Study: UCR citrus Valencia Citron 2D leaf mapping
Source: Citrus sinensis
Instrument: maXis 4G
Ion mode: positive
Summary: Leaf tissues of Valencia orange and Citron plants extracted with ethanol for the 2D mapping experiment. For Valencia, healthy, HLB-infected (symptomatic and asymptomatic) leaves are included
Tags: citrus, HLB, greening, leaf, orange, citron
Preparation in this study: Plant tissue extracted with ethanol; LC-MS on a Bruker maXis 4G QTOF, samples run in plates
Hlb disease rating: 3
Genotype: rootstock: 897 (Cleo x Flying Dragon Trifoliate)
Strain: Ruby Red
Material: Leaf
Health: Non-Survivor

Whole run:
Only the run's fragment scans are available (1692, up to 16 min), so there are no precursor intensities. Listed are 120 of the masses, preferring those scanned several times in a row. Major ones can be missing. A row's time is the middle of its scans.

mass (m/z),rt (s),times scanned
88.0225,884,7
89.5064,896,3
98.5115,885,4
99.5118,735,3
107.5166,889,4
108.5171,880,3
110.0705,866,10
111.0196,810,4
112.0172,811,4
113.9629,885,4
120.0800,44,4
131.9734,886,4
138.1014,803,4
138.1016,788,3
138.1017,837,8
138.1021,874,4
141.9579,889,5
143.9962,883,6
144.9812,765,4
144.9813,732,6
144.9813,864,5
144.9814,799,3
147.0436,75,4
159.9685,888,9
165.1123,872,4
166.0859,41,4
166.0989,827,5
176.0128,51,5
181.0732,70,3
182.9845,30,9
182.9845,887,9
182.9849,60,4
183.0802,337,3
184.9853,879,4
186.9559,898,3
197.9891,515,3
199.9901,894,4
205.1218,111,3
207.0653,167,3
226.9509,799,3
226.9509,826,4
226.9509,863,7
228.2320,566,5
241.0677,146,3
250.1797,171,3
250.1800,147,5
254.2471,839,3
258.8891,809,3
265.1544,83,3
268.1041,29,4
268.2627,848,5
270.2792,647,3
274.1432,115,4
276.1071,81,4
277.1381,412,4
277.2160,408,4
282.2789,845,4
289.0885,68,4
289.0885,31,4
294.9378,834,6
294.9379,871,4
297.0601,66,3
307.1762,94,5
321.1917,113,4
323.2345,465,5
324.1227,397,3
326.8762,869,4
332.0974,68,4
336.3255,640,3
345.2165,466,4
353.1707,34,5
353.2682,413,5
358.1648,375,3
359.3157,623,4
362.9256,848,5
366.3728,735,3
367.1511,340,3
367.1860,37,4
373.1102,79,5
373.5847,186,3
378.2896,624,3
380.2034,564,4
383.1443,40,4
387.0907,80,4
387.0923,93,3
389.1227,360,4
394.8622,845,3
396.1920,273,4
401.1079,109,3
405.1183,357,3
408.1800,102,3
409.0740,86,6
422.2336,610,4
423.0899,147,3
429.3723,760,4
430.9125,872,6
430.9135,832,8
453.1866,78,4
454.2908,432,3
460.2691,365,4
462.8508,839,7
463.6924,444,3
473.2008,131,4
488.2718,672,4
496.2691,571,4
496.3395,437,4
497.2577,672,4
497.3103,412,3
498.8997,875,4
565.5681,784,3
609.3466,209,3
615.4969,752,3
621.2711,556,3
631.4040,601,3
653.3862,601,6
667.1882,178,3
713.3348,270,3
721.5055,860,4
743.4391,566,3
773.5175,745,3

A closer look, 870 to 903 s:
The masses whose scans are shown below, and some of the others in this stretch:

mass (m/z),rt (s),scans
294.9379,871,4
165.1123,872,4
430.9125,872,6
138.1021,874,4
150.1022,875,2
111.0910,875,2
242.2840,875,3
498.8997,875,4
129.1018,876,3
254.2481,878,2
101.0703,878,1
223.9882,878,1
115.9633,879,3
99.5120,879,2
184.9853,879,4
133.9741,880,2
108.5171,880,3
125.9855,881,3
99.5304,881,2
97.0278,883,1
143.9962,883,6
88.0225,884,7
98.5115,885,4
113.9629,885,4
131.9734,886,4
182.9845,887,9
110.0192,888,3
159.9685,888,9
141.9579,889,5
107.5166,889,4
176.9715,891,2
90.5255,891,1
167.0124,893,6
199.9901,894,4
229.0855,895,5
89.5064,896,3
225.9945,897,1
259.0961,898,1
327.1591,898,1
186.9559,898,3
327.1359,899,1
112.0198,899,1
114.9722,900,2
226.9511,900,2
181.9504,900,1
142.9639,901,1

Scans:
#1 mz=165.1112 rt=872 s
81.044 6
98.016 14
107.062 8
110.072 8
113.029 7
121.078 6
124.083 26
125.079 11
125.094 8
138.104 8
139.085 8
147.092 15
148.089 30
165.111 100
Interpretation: Ion formula probably C6H14N4Na+. The call may need more than this one scan.

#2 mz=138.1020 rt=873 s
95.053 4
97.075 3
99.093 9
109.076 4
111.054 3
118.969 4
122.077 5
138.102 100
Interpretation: Ion C7H12N3+, likely [M+H]+ of C7H11N3; structure open.
Ranked candidates for C7H11N3 [M+H]+: 2,3-dimethyl-6,6a-dihydro-3aH-pyrrolo[2,3-d]imidazole, CC1=NC2CC=NC2N1C: 0.20 | 3-methyl-4,5,6,7-tetrahydro-3aH-pyrazolo[4,3-c]pyridine, CC1=NN=C2CCNCC12: 0.09 | 1,2,3,4,4a,5-hexahydropyrido[4,3-d]pyrimidine, C1=NCC2CNCNC2=C1: 0.08 | none of these: 0.63
Fragment ions: m/z 97.075 C5H9N2+ | m/z 99.093 C5H11N2+ | m/z 109.076 C6H9N2+ | m/z 138.102 precursor

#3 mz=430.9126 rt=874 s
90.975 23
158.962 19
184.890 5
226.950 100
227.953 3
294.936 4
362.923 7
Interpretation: Likely salt cluster ion.

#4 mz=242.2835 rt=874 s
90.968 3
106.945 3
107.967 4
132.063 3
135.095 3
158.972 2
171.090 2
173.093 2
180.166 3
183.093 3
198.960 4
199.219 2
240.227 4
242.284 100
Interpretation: Ion formula probably C16H36N+. This scan alone may not settle the call.

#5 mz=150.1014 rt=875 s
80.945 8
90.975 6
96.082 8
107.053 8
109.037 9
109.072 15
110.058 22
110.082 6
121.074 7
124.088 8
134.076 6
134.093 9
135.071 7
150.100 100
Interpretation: Fragments with one fitting formula: 96.082 C6H10N+. No confident formula. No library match.

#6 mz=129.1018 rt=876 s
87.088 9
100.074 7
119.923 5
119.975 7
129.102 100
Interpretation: Ion formula probably C6H13N2O+.

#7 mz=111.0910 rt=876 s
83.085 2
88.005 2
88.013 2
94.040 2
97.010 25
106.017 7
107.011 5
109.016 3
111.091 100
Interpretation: Ion formula probably C6H11N2+.

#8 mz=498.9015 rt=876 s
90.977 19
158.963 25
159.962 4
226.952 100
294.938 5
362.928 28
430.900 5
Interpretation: Likely salt cluster ion.

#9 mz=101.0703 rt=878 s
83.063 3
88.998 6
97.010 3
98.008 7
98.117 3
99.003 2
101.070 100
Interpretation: The ion is C4H9N2O+. This scan alone may not settle the call.

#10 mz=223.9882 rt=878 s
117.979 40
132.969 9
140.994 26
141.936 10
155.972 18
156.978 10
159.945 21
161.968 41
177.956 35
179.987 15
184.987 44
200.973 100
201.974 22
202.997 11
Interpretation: Likely inorganic or metal-containing ion.

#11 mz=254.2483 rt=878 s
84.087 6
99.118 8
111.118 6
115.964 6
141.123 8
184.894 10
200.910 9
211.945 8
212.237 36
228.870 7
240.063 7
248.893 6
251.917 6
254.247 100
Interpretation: Ion formula probably C16H32NO+.

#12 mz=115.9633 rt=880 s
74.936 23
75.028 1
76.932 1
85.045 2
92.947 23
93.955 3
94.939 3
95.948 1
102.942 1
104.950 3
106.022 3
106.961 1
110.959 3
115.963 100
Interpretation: Likely inorganic or metal-containing ion.

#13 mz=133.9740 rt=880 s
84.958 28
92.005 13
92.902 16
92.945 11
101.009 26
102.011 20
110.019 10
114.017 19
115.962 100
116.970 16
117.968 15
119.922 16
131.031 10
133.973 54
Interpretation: Likely inorganic or metal-containing ion. This scan alone may not settle the call.

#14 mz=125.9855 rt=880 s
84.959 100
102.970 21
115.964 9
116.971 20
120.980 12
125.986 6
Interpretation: Likely inorganic or metal-containing ion.

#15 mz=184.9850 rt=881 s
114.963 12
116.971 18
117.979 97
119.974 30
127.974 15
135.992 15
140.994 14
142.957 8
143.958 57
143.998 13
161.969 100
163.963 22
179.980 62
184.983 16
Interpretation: Likely inorganic or metal-containing ion.

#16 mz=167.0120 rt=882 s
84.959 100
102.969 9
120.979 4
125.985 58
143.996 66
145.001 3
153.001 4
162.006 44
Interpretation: Likely inorganic or metal-containing ion.

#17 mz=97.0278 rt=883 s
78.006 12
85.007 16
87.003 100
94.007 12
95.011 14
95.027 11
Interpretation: Ion formula probably C5H5O2+. This scan alone may not settle the call. Some main peaks are unassigned, so the spectrum may be mixed.

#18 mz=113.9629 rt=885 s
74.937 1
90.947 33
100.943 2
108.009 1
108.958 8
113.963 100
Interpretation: Likely inorganic or metal-containing ion.

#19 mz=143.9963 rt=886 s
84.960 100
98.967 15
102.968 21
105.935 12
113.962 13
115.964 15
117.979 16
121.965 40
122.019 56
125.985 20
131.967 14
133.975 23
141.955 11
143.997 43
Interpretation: Likely inorganic or metal-containing ion.

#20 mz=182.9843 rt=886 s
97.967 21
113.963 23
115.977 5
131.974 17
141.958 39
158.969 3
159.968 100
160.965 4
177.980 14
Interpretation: Likely inorganic or metal-containing ion.

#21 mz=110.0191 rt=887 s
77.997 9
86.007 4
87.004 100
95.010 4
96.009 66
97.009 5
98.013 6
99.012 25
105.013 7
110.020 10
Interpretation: Likely inorganic or metal-containing ion.

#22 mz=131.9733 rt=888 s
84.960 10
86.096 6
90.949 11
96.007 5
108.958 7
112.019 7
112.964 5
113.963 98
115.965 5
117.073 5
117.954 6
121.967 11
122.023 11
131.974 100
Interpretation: Likely inorganic or metal-containing ion.

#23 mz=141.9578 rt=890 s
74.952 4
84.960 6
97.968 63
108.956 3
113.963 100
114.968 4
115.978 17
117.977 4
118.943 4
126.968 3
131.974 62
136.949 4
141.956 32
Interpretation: Likely inorganic or metal-containing ion.

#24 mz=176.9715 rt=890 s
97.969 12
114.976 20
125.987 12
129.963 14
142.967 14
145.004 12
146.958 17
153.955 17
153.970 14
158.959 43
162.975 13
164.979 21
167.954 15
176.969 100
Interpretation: Ion formula probably CH7O6P2+.

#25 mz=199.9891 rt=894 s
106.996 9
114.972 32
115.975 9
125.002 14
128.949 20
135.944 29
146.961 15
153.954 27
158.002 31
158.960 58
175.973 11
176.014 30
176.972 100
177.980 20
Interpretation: Likely inorganic or metal-containing ion.

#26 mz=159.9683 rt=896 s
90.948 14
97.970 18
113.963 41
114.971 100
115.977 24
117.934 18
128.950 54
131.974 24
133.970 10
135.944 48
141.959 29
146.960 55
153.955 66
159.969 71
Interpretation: Likely inorganic or metal-containing ion.

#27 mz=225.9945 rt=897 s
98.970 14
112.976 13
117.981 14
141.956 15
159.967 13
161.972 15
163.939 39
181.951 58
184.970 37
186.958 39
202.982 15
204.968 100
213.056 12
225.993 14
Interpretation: Likely inorganic or metal-containing ion. This scan alone may not settle the call.

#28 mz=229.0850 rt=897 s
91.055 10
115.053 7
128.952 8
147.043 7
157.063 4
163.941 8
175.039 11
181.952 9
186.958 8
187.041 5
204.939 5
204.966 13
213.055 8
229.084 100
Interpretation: Ion formula probably C14H13O3+.

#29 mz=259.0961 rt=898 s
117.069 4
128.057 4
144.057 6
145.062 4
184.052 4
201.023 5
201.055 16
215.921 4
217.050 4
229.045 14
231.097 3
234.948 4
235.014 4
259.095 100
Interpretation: The ion is C15H15O4+.

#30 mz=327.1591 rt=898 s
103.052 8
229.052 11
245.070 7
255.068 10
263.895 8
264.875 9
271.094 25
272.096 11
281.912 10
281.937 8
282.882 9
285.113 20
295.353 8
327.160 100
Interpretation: Ion formula probably C20H23O4+.

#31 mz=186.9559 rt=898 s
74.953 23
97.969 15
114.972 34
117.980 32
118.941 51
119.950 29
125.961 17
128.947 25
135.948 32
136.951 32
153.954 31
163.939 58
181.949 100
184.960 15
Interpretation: Likely inorganic or metal-containing ion.

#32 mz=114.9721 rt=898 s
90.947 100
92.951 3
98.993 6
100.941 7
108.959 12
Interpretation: Likely inorganic or metal-containing ion.

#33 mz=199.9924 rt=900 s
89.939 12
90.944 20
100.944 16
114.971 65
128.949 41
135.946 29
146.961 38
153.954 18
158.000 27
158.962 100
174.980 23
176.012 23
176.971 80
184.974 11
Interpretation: Likely inorganic or metal-containing ion.

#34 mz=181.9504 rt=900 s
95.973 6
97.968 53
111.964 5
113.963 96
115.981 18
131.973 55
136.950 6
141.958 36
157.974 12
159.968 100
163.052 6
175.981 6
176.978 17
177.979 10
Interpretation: Likely inorganic or metal-containing ion.

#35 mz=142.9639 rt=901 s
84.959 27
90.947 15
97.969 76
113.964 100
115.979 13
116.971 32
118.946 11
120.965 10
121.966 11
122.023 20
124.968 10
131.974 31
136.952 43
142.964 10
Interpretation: Likely inorganic or metal-containing ion.

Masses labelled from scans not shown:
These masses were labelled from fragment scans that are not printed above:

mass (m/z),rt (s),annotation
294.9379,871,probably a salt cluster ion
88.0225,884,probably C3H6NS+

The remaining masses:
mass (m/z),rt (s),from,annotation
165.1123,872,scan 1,tentatively C6H14N4Na+
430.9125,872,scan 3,probably a salt cluster ion
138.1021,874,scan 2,probably C7H11N3 [M+H]+
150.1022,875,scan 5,unknown
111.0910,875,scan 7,tentatively C6H11N2+
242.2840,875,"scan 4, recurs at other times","tentatively C16H36N+ (perhaps background, or a peak's tail)"
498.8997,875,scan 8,probably a salt cluster ion
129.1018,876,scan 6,tentatively C6H13N2O+
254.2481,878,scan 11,tentatively C16H32NO+
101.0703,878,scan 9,probably C4H9N2O+
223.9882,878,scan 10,probably an inorganic or metal-containing ion
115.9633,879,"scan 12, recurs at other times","probably an inorganic or metal-containing ion (perhaps background, or a peak's tail)"
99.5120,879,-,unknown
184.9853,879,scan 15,probably an inorganic or metal-containing ion
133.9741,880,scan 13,probably an inorganic or metal-containing ion
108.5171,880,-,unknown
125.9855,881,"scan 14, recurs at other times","probably an inorganic or metal-containing ion (perhaps background, or a peak's tail)"
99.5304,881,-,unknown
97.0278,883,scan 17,tentatively C5H5O2+ (the spectrum may be mixed)
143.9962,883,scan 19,probably an inorganic or metal-containing ion
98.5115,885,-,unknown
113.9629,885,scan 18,probably an inorganic or metal-containing ion
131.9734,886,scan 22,probably an inorganic or metal-containing ion
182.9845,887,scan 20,probably an inorganic or metal-containing ion
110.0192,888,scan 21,probably an inorganic or metal-containing ion
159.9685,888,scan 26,probably an inorganic or metal-containing ion
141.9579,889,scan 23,probably an inorganic or metal-containing ion
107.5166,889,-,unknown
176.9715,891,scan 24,tentatively CH7O6P2+
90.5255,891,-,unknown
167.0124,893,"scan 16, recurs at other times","probably an inorganic or metal-containing ion (perhaps background, or a peak's tail)"
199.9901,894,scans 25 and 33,probably an inorganic or metal-containing ion
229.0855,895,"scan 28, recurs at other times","tentatively C14H13O3+ (perhaps background, or a peak's tail)"
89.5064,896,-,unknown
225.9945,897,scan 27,probably an inorganic or metal-containing ion
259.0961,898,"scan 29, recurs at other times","probably C15H15O4+ (perhaps background, or a peak's tail)"
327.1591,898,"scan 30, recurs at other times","tentatively C20H23O4+ (perhaps background, or a peak's tail)"
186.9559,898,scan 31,probably an inorganic or metal-containing ion
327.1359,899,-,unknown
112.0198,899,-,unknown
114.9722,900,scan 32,probably an inorganic or metal-containing ion
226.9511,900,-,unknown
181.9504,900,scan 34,probably an inorganic or metal-containing ion
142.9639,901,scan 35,probably an inorganic or metal-containing ion